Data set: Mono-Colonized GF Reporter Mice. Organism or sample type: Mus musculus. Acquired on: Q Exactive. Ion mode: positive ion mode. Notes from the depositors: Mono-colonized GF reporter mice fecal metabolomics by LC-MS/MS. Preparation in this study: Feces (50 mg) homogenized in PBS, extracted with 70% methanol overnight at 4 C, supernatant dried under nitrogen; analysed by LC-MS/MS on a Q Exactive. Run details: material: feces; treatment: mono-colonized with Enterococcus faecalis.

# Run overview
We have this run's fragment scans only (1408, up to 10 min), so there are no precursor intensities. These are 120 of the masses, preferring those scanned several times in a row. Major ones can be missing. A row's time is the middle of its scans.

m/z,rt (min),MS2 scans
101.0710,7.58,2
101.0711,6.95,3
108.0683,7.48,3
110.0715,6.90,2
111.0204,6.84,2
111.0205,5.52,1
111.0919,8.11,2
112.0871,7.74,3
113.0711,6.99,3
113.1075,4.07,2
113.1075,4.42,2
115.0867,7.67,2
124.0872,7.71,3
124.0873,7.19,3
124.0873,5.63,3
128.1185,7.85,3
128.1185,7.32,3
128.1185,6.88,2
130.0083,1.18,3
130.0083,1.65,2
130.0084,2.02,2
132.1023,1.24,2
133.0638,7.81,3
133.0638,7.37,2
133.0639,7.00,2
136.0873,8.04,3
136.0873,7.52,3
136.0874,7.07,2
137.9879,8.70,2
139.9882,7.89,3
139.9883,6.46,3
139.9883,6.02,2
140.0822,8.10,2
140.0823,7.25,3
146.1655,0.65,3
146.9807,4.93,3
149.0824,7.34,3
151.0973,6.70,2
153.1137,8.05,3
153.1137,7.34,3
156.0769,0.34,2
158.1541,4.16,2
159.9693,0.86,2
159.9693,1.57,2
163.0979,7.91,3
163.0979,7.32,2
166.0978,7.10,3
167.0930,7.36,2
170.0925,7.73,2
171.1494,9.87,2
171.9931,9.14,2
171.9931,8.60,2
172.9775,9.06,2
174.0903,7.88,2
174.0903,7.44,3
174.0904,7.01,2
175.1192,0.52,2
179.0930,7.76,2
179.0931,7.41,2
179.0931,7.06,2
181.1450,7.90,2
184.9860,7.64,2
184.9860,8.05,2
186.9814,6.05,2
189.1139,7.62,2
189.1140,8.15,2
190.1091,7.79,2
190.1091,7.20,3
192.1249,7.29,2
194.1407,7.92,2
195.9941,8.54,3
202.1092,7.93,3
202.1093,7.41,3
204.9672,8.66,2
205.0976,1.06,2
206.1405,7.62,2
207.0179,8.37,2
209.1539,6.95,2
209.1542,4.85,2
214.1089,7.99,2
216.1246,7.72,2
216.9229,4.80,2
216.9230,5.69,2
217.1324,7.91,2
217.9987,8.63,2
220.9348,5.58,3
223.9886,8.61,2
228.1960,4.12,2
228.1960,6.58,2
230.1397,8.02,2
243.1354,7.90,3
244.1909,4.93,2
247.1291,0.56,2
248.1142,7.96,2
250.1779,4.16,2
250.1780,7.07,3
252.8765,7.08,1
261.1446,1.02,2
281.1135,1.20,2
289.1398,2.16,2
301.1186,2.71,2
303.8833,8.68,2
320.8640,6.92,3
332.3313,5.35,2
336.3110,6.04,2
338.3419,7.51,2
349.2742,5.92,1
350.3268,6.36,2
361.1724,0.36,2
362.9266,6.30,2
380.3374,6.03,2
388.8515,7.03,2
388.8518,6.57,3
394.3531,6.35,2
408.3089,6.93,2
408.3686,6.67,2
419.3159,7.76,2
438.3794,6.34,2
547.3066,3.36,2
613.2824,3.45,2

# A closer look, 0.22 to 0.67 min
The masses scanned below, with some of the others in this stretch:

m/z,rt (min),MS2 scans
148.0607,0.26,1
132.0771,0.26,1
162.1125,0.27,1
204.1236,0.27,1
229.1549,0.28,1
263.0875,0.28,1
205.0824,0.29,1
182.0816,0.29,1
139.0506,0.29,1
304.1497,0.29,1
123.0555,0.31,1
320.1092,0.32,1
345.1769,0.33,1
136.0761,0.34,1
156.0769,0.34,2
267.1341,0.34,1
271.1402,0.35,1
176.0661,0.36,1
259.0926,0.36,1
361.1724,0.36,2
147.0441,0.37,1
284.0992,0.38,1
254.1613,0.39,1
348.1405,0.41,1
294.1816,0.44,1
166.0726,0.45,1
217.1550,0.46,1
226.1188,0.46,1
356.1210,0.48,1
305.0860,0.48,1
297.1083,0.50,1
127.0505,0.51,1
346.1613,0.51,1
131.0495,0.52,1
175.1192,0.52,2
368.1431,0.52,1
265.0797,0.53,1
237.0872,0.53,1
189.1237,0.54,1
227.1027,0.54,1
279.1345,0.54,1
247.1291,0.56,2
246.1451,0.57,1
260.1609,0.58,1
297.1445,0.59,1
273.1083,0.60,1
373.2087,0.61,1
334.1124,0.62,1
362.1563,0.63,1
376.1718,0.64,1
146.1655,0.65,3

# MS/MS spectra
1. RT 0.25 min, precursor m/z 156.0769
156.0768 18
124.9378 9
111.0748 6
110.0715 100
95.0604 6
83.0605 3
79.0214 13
Ion formula C6H10N3O2+; adduct and structure open. Possibly formed in the source.
Peak assignments:
156.0768 = precursor
110.0715 = C5H8N3+
95.0604 = C5H7N2+

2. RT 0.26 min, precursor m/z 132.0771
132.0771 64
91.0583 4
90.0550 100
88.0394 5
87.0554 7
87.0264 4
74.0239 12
Ion formula C4H10N3O2+; adduct and structure open.
Peak assignments:
132.0771 = precursor
90.0550 = C3H8NO2+
88.0394 = C3H6NO2+
87.0554 = C3H7N2O+
74.0239 = C2H4NO2+

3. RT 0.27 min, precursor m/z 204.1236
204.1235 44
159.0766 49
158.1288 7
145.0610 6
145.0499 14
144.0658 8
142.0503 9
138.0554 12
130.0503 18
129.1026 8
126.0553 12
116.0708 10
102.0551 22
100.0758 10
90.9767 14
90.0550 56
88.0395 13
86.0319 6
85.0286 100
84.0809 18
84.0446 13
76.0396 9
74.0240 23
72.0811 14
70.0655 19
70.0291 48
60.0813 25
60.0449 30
Ion formula C9H18NO4+; adduct and structure open.
Peak assignments:
204.1235 = precursor
145.0499 = C6H9O4+
144.0658 = C6H10NO3+
142.0503 = C6H8NO3+
138.0554 = C7H8NO2+
130.0503 = C5H8NO3+
126.0553 = C6H8NO2+
116.0708 = C5H10NO2+
102.0551 = C4H8NO2+
100.0758 = C5H10NO+
90.0550 = C3H8NO2+
88.0395 = C3H6NO2+
85.0286 = C4H5O2+
84.0809 = C5H10N+
84.0446 = C4H6NO+
76.0396 = C2H6NO2+
74.0240 = C2H4NO2+
72.0811 = C4H10N+
70.0655 = C4H8N+
70.0291 = C3H4NO+
60.0813 = C3H10N+
60.0449 = C2H6NO+

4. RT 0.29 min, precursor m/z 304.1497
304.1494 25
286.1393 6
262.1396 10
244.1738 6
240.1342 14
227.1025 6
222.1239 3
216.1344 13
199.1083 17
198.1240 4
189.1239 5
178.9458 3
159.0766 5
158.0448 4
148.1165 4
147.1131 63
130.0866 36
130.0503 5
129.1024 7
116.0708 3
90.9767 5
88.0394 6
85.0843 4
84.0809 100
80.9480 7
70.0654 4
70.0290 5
Ion C12H22N3O6+, likely [M+H]+ of C12H21N3O6; structure open. Likely class: Carboxylic acids and derivatives.
Peak assignments:
304.1494 = precursor
286.1393 = C12H20N3O5+
262.1396 = C10H20N3O5+
240.1342 = C11H18N3O3+
227.1025 = C10H15N2O4+
216.1344 = C9H18N3O3+
199.1083 = C9H15N2O3+
198.1240 = C9H16N3O2+
189.1239 = C8H17N2O3+
159.0766 = C6H11N2O3+
147.1131 = C6H15N2O2+
130.0866 = C6H12NO2+
130.0503 = C5H8NO3+
129.1024 = C6H13N2O+
88.0394 = C3H6NO2+
84.0809 = C5H10N+
70.0290 = C3H4NO+

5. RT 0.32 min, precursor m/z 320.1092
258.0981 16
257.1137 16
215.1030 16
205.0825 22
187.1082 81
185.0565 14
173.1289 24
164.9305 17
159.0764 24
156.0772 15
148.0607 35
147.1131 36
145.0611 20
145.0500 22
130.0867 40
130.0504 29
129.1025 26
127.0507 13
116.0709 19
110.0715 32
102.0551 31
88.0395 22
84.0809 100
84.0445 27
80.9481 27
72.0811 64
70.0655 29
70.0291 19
Ion C11H18N3O8+, likely [M+H]+ of C11H17N3O8; structure open.
Peak assignments:
215.1030 = C9H15N2O4+
205.0825 = C7H13N2O5+
187.1082 = C8H15N2O3+
185.0565 = C7H9N2O4+
173.1289 = C8H17N2O2+
159.0764 = C6H11N2O3+
156.0772 = C6H10N3O2+
148.0607 = C5H10NO4+
147.1131 = C6H15N2O2+
145.0611 = C5H9N2O3+
145.0500 = C6H9O4+
130.0867 = C6H12NO2+
130.0504 = C5H8NO3+
129.1025 = C6H13N2O+
127.0507 = C5H7N2O2+
116.0709 = C5H10NO2+
110.0715 = C5H8N3+
102.0551 = C4H8NO2+
88.0395 = C3H6NO2+
84.0809 = C5H10N+
84.0445 = C4H6NO+
72.0811 = C4H10N+
70.0655 = C4H8N+
70.0291 = C3H4NO+
Chance of each structure for C11H17N3O8 [M+H]+:
Asp-Gly-Glu, NC(CC(=O)O)C(=O)NCC(=O)NC(CCC(=O)O)C(=O)O (0.26)
other (0.74)

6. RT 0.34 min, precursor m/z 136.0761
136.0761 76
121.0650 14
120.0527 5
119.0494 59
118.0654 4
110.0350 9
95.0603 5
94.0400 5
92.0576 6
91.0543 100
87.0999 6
Ion formula C8H10NO+; adduct and structure open. Possibly formed in the source.
Peak assignments:
136.0761 = precursor
119.0494 = C8H7O+
118.0654 = C8H8N+
91.0543 = C7H7+

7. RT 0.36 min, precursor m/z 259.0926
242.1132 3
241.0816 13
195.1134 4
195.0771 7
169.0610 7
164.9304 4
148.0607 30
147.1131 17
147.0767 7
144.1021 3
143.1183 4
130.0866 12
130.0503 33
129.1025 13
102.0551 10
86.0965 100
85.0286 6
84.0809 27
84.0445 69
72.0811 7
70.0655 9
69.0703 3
Ion formula C10H15N2O6+; adduct and structure open. Likely class: Carboxylic acids and derivatives.
Peak assignments:
241.0816 = C10H13N2O5+
195.0771 = C9H11N2O3+
169.0610 = C7H9N2O3+
148.0607 = C5H10NO4+
147.0767 = C5H11N2O3+
130.0866 = C6H12NO2+
130.0503 = C5H8NO3+
129.1025 = C6H13N2O+
102.0551 = C4H8NO2+
86.0965 = C5H12N+
85.0286 = C4H5O2+
84.0809 = C5H10N+
84.0445 = C4H6NO+
72.0811 = C4H10N+
70.0655 = C4H8N+
Chance of each structure:
PyroGlu-Glu, O=C(O)CCC(NC(=O)C1CCC(=O)N1)C(=O)O as [M+H]+ (0.16)
Glu-glu, NC(CCC(=O)O)C(=O)NC(CCC(=O)O)C(=O)O as [M+H-H2O]+ (0.05)
other (0.79)

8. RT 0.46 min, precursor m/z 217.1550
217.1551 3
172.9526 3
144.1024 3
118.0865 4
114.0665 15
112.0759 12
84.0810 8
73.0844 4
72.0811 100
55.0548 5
Level 3: C10H20N2O3 | [M+H]+ | Valylvaline or isomer | CC(C)C(N)C(=O)NC(C(=O)O)C(C)C.
Peak assignments:
217.1551 = precursor
118.0865 = C5H12NO2+
72.0811 = C4H10N+
55.0548 = C4H7+

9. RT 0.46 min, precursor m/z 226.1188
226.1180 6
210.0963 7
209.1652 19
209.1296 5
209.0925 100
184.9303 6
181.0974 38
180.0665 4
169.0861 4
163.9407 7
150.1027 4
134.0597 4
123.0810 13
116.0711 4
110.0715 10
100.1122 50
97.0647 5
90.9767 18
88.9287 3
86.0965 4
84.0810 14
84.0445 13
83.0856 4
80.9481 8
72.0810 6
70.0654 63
Ion C10H16N3O3+, likely [M+H]+ of C10H15N3O3; structure open.
Peak assignments:
226.1180 = precursor
209.0925 = C10H13N2O3+
181.0974 = C9H13N2O2+
169.0861 = C9H13O3+
150.1027 = C8H12N3+
134.0597 = C8H8NO+
123.0810 = C8H11O+
116.0711 = C5H10NO2+
110.0715 = C5H8N3+
100.1122 = C6H14N+
97.0647 = C6H9O+
84.0810 = C5H10N+
84.0445 = C4H6NO+
83.0856 = C6H11+
72.0810 = C4H10N+
70.0654 = C4H8N+

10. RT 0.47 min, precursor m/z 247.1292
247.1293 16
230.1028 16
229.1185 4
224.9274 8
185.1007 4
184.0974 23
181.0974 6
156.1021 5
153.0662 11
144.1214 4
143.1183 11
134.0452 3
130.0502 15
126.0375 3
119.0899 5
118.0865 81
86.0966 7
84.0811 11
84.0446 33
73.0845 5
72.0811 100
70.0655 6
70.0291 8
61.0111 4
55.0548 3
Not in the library, but it fragments like gamma-Glutamylleucine (CC(C)CC(N=C(O)CCC(N)C(=O)O)C(=O)O) offset by -14.0157 = -CH2. That gives C10H18N2O5 ([M+H]+). Suggests one CH2 fewer (demethylated form or lower homolog). The formula is firmer than the structure.
Peak assignments:
247.1293 = precursor
230.1028 = C10H16NO5+
229.1185 = C10H17N2O4+
184.0974 = C9H14NO3+
156.1021 = C8H14NO2+
130.0502 = C5H8NO3+
118.0865 = C5H12NO2+
86.0966 = C5H12N+
84.0446 = C4H6NO+
72.0811 = C4H10N+
70.0291 = C3H4NO+

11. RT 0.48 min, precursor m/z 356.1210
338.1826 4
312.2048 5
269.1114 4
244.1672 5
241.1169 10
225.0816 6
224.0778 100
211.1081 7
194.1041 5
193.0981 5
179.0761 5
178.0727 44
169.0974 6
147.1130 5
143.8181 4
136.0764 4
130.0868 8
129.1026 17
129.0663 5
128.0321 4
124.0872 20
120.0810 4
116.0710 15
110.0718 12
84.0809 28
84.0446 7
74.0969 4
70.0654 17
Ion C13H18N5O7+, likely [M+H]+ of C13H17N5O7; structure open.
Peak assignments:
224.0778 = C8H10N5O3+
211.1081 = C10H15N2O3+
194.1041 = C8H12N5O+
193.0981 = C10H13N2O2+
178.0727 = C7H8N5O+
169.0974 = C8H13N2O2+
136.0764 = C8H10NO+
130.0868 = C6H12NO2+
129.1026 = C6H13N2O+
129.0663 = C5H9N2O2+
124.0872 = C6H10N3+
120.0810 = C8H10N+
116.0710 = C5H10NO2+
110.0718 = C5H8N3+
84.0809 = C5H10N+
84.0446 = C4H6NO+
74.0969 = C4H12N+
70.0654 = C4H8N+
Chance of each structure for C13H17N5O7 [M+H]+:
CC(Nc1nc(O)c2ncn(C3OC(CO)C(O)C3O)c2n1)C(=O)O (0.39)
CC(C(=O)O)C12N=CN(C3OC(CO)C(O)C3O)C1=NC(=N)NC2=O (0.04)
other (0.57)

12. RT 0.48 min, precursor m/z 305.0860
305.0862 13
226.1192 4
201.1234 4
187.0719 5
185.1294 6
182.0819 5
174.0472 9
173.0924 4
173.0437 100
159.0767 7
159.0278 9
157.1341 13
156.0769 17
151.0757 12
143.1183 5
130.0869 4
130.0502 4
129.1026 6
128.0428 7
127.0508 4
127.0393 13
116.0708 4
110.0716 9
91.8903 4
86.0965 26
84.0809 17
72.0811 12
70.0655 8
Ion C11H14N4NaO5+, likely [M+Na]+ of C11H14N4O5; structure open.
Peak assignments:
305.0862 = precursor
187.0719 = C7H11N2O4+
182.0819 = C9H12NO3+
173.0924 = C7H13N2O3+
173.0437 = C6H6N4NaO+
159.0767 = C6H11N2O3+
159.0278 = C5H4N4NaO+
156.0769 = C6H10N3O2+
151.0757 = C9H11O2+
130.0869 = C6H12NO2+
130.0502 = C5H8NO3+
127.0393 = C6H7O3+
116.0708 = C5H10NO2+
110.0716 = C5H8N3+
86.0965 = C5H12N+
84.0809 = C5H10N+
72.0811 = C4H10N+
70.0655 = C4H8N+
Chance of each structure for C11H14N4O5 [M+Na]+:
1-Methylinosine, Cn1cnc2c(ncn2C2OC(CO)C(O)C2O)c1=O (0.08)
6-O-methylinosine, COc1ncnc2c1ncn2C1OC(CO)C(O)C1O (0.06)
other (0.86)

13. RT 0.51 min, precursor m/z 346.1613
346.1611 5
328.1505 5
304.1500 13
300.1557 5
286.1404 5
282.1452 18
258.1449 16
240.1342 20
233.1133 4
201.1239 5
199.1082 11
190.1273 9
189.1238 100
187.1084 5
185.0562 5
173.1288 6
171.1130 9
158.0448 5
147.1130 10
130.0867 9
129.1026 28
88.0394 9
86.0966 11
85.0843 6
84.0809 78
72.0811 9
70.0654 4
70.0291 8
Ion C14H24N3O7+, likely [M+H]+ of C14H23N3O7; structure open.
Peak assignments:
346.1611 = precursor
328.1505 = C14H22N3O6+
304.1500 = C12H22N3O6+
300.1557 = C13H22N3O5+
286.1404 = C12H20N3O5+
282.1452 = C13H20N3O4+
258.1449 = C11H20N3O4+
240.1342 = C11H18N3O3+
201.1239 = C9H17N2O3+
199.1082 = C9H15N2O3+
189.1238 = C8H17N2O3+
187.1084 = C8H15N2O3+
185.0562 = C7H9N2O4+
173.1288 = C8H17N2O2+
171.1130 = C8H15N2O2+
158.0448 = C6H8NO4+
147.1130 = C6H15N2O2+
130.0867 = C6H12NO2+
129.1026 = C6H13N2O+
88.0394 = C3H6NO2+
86.0966 = C5H12N+
84.0809 = C5H10N+
72.0811 = C4H10N+
70.0291 = C3H4NO+
Chance of each structure for C14H23N3O7 [M+H]+:
CC(=O)NCCCCC(NC(=O)C(CC(=O)O)NC(C)=O)C(=O)O (in silico) (0.15)
other (0.85)

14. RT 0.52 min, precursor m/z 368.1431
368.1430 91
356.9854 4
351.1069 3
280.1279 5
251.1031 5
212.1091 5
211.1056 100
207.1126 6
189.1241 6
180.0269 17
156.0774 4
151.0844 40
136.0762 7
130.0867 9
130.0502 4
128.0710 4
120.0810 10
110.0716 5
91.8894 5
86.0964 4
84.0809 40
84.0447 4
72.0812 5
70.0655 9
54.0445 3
Comes out with scan 13, and together they fit one molecule, C14H23N3O7, as [M+H]+ there and [M+Na]+ here. So this ion is probably C14H23N3NaO7+.
Peak assignments:
368.1430 = precursor
280.1279 = C11H19N3NaO4+
251.1031 = C12H15N2O4+
211.1056 = C8H16N2NaO3+
207.1126 = C11H15N2O2+
189.1241 = C8H17N2O3+
180.0269 = C6H7NNaO4+
156.0774 = C6H10N3O2+
151.0844 = C6H12N2NaO+
136.0762 = C8H10NO+
130.0867 = C6H12NO2+
128.0710 = C6H10NO2+
120.0810 = C8H10N+
110.0716 = C5H8N3+
86.0964 = C5H12N+
84.0809 = C5H10N+
72.0812 = C4H10N+
70.0655 = C4H8N+

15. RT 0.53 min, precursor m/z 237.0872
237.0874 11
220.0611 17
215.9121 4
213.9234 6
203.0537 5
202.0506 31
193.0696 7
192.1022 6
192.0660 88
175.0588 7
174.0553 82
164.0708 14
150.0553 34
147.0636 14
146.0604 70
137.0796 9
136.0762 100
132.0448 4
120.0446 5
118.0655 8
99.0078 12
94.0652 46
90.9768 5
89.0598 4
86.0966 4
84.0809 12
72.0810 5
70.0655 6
[M+H]+ of C11H12N2O4. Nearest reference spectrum Formylkynurenine, NC(CC(=O)c1ccccc1NC=O)C(=O)O; the fit is partial, so an isomer is as likely.
Peak assignments:
237.0874 = precursor
220.0611 = C11H10NO4+
202.0506 = C11H8NO3+
192.0660 = C10H10NO3+
174.0553 = C10H8NO2+
164.0708 = C9H10NO2+
150.0553 = C8H8NO2+
146.0604 = C9H8NO+
136.0762 = C8H10NO+
132.0448 = C8H6NO+
120.0446 = C7H6NO+
118.0655 = C8H8N+
99.0078 = C4H3O3+
94.0652 = C6H8N+
84.0809 = C5H10N+
70.0655 = C4H8N+

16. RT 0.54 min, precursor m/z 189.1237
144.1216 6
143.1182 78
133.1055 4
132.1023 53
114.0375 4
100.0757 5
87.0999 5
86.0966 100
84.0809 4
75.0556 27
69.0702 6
Ion formula C8H17N2O3+; adduct and structure open.
Peak assignments:
143.1182 = C7H15N2O+
132.1023 = C6H14NO2+
100.0757 = C5H10NO+
86.0966 = C5H12N+
75.0556 = C2H7N2O+
69.0702 = C5H9+

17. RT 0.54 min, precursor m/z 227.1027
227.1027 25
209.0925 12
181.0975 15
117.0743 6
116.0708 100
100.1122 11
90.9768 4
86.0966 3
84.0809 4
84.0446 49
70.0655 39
[M+H]+ of PyroGlu-Pro (C10H14N2O4); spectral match. O=C1CCC(C(=O)N2CCCC2C(=O)O)N1.
Peak assignments:
227.1027 = precursor
209.0925 = C10H13N2O3+
181.0975 = C9H13N2O2+
116.0708 = C5H10NO2+
86.0966 = C5H12N+
84.0809 = C5H10N+
84.0446 = C4H6NO+ (piece *C1CCC(=O)N1)
70.0655 = C4H8N+ pyrrolinium (proline/pyrrolidine immonium)

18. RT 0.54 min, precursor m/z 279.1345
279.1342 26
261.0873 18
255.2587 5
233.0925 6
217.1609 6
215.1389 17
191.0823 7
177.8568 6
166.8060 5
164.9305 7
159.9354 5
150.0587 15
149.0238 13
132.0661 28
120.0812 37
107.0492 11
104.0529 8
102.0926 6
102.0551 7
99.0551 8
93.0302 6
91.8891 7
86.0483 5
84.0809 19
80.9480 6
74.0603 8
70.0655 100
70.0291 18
Ion C14H19N2O4+, likely [M+H]+ of C14H18N2O4; structure open.
Peak assignments:
279.1342 = precursor
233.0925 = C12H13N2O3+
191.0823 = C10H11N2O2+
149.0238 = C8H5O3+
132.0661 = C5H10NO3+
120.0812 = C8H10N+
107.0492 = C7H7O+
102.0551 = C4H8NO2+
99.0551 = C4H7N2O+
84.0809 = C5H10N+
74.0603 = C3H8NO+
70.0655 = C4H8N+
70.0291 = C3H4NO+
Chance of each structure for C14H18N2O4 [M+H]+:
NC(Cc1ccccc1)C(=O)N1CC(O)CC1C(=O)O (0.12)
other (0.88)

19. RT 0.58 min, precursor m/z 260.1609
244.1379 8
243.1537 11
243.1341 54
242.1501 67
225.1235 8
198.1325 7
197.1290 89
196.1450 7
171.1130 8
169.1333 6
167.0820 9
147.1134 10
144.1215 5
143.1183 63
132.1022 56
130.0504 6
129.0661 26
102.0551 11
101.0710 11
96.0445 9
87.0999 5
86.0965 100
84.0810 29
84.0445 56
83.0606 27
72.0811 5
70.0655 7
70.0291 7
Ion C11H22N3O4+, likely [M+H]+ of C11H21N3O4; structure open.
Peak assignments:
243.1341 = C11H19N2O4+
242.1501 = C11H20N3O3+
225.1235 = C11H17N2O3+
197.1290 = C10H17N2O2+
196.1450 = C10H18N3O+
171.1130 = C8H15N2O2+
169.1333 = C9H17N2O+
167.0820 = C8H11N2O2+
147.1134 = C6H15N2O2+
143.1183 = C7H15N2O+
132.1022 = C6H14NO2+
130.0504 = C5H8NO3+
129.0661 = C5H9N2O2+
102.0551 = C4H8NO2+
101.0710 = C4H9N2O+
96.0445 = C5H6NO+
86.0965 = C5H12N+
84.0810 = C5H10N+
84.0445 = C4H6NO+
83.0606 = C4H7N2+
72.0811 = C4H10N+
70.0655 = C4H8N+
70.0291 = C3H4NO+
Chance of each structure for C11H21N3O4 [M+H]+:
Gln-Ile, CCC(C)C(NC(=O)C(N)CCC(N)=O)C(=O)O (0.10)
Gln-Leu, CC(C)CC(NC(=O)C(N)CCC(N)=O)C(=O)O (0.06)
other (0.84)

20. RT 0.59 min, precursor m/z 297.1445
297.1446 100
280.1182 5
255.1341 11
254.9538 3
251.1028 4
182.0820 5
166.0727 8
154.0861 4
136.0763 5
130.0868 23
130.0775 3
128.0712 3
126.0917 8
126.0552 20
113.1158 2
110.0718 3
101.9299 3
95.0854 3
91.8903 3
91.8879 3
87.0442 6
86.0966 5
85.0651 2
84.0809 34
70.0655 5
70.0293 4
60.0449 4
Ion C14H21N2O5+, likely [M+H]+ of C14H20N2O5; structure open.
Peak assignments:
297.1446 = precursor
280.1182 = C14H18NO5+
255.1341 = C12H19N2O4+
251.1028 = C12H15N2O4+
182.0820 = C9H12NO3+
154.0861 = C8H12NO2+
136.0763 = C8H10NO+
130.0868 = C6H12NO2+
128.0712 = C6H10NO2+
126.0917 = C7H12NO+
126.0552 = C6H8NO2+
95.0854 = C7H11+
87.0442 = C4H7O2+
86.0966 = C5H12N+
85.0651 = C5H9O+
84.0809 = C5H10N+
70.0655 = C4H8N+
70.0293 = C3H4NO+
60.0449 = C2H6NO+
Chance of each structure:
CC(=O)NC(CCCCn1cc(O)c(=O)cc1C)C(=O)O as [M+H]+ (in silico) (0.07)
CC(=O)NC(CCCC[n+]1cc(O)cc(CO)c1)C(=O)O as [M]+ (0.04)
CC(=O)NC(CCCCn1ccc(=O)c(O)c1C)C(=O)O as [M+H]+ (in silico) (0.04)
other (0.85)

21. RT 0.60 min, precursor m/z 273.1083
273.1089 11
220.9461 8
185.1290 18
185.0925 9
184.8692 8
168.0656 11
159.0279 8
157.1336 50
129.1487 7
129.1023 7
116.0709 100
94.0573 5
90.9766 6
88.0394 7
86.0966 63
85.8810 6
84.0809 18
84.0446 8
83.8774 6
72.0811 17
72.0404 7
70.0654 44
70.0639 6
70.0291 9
Ion C11H17N2O6+, likely [M+H]+ of C11H16N2O6; structure open.
Peak assignments:
273.1089 = precursor
185.1290 = C9H17N2O2+
185.0925 = C8H13N2O3+
168.0656 = C8H10NO3+
157.1336 = C8H17N2O+
129.1023 = C6H13N2O+
116.0709 = C5H10NO2+
88.0394 = C3H6NO2+
86.0966 = C5H12N+
84.0809 = C5H10N+
84.0446 = C4H6NO+
72.0811 = C4H10N+
70.0654 = C4H8N+
70.0291 = C3H4NO+
Chance of each structure for C11H16N2O6 [M+H]+:
CC(=O)NC(CC(=O)O)C(=O)N1CCCC1C(=O)O (in silico) (0.20)
other (0.80)

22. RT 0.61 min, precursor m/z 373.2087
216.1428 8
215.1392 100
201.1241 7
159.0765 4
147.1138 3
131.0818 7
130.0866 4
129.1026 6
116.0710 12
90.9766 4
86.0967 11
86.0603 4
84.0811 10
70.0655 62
Ion C16H29N4O6+, likely [M+H]+ of C16H28N4O6; structure open.
Peak assignments:
215.1392 = C10H19N2O3+
201.1241 = C9H17N2O3+
131.0818 = C5H11N2O2+
130.0866 = C6H12NO2+
129.1026 = C6H13N2O+
116.0710 = C5H10NO2+
86.0967 = C5H12N+
84.0811 = C5H10N+
70.0655 = C4H8N+
Chance of each structure for C16H28N4O6 [M+H]+:
CC(NC(=O)C(N)CO)C(=O)N1CCCC1C(=O)NC(C(=O)O)C(C)C (in silico) (0.06)
CC(N)C(=O)NC(CO)C(=O)N1CCCC1C(=O)NC(C(=O)O)C(C)C (in silico) (0.06)
other (0.88)

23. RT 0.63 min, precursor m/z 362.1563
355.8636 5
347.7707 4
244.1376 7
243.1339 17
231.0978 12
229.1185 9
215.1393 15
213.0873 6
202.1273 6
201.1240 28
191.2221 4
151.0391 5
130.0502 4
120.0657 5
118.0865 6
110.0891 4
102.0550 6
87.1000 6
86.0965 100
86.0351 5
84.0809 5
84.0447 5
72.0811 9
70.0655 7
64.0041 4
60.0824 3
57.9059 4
Ion C14H24N3O8+, likely [M+H]+ of C14H23N3O8; structure open. Likely class: Polypeptides.
Peak assignments:
243.1339 = C11H19N2O4+
231.0978 = C9H15N2O5+
229.1185 = C10H17N2O4+
215.1393 = C10H19N2O3+
213.0873 = C9H13N2O4+
201.1240 = C9H17N2O3+
151.0391 = C8H7O3+
130.0502 = C5H8NO3+
120.0657 = C4H10NO3+
118.0865 = C5H12NO2+
102.0550 = C4H8NO2+
86.0965 = C5H12N+
84.0809 = C5H10N+
84.0447 = C4H6NO+
72.0811 = C4H10N+
70.0655 = C4H8N+
Chance of each structure for C14H23N3O8 [M+H]+:
Leu-Asp-Asp, CC(C)CC(N)C(=O)NC(CC(=O)O)C(=O)NC(CC(=O)O)C(=O)O (0.18)
other (0.82)

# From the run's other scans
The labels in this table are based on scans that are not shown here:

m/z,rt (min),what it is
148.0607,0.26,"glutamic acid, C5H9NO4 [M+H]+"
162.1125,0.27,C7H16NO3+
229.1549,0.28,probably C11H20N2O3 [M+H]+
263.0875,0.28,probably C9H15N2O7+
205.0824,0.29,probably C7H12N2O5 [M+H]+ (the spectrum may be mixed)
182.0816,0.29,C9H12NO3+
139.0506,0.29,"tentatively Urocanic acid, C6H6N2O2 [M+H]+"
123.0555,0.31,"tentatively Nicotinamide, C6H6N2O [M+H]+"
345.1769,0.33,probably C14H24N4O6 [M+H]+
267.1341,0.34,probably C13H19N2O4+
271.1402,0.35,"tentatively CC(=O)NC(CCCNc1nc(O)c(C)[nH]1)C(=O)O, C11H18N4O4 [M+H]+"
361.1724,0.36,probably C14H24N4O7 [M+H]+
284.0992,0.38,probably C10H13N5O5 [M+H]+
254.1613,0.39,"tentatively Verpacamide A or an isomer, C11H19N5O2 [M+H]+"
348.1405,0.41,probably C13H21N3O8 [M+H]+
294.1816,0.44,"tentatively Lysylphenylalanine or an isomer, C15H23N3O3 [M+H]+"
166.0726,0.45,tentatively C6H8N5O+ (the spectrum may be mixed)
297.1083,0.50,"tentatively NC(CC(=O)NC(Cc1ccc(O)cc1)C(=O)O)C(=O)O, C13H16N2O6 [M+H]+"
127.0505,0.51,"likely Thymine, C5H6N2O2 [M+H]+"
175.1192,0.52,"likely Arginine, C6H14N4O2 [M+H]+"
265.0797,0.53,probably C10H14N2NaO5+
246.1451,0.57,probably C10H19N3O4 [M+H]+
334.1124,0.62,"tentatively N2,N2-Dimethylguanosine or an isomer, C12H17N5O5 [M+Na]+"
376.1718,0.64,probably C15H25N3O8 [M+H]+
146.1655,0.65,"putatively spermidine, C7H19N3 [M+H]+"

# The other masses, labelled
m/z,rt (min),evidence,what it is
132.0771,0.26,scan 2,C4H10N3O2+
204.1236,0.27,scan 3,C9H18NO4+
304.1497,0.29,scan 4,probably C12H21N3O6 [M+H]+
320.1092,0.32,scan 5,probably C11H17N3O8 [M+H]+
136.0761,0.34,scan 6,C8H10NO+
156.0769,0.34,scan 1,C6H10N3O2+
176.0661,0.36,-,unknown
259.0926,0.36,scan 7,C10H15N2O6+
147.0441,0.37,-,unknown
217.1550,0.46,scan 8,"tentatively Valylvaline or an isomer, C10H20N2O3 [M+H]+"
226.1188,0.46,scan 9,probably C10H15N3O3 [M+H]+
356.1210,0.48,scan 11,probably C13H17N5O7 [M+H]+
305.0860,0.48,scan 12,probably C11H14N4O5 [M+Na]+
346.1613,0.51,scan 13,probably C14H23N3O7 [M+H]+
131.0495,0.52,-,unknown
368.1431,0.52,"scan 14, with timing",probably [M+Na]+ of the molecule that gives 346.1613 (C14H23N3O7)
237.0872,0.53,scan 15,"tentatively Formylkynurenine or an isomer, C11H12N2O4 [M+H]+"
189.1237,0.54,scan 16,C8H17N2O3+
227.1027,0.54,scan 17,"putatively PyroGlu-Pro, C10H14N2O4 [M+H]+"
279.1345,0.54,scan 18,probably C14H18N2O4 [M+H]+
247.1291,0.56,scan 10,probably C10H18N2O5 [M+H]+
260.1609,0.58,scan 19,probably C11H21N3O4 [M+H]+
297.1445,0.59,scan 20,probably C14H20N2O5 [M+H]+
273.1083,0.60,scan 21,probably C11H16N2O6 [M+H]+
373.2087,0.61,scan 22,probably C16H28N4O6 [M+H]+
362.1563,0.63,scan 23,probably C14H23N3O8 [M+H]+

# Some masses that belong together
- At 0.51 min, 2 masses probably come from one molecule, C14H23N3O7: 346.1613 [M+H]+ and 368.1431 [M+Na]+.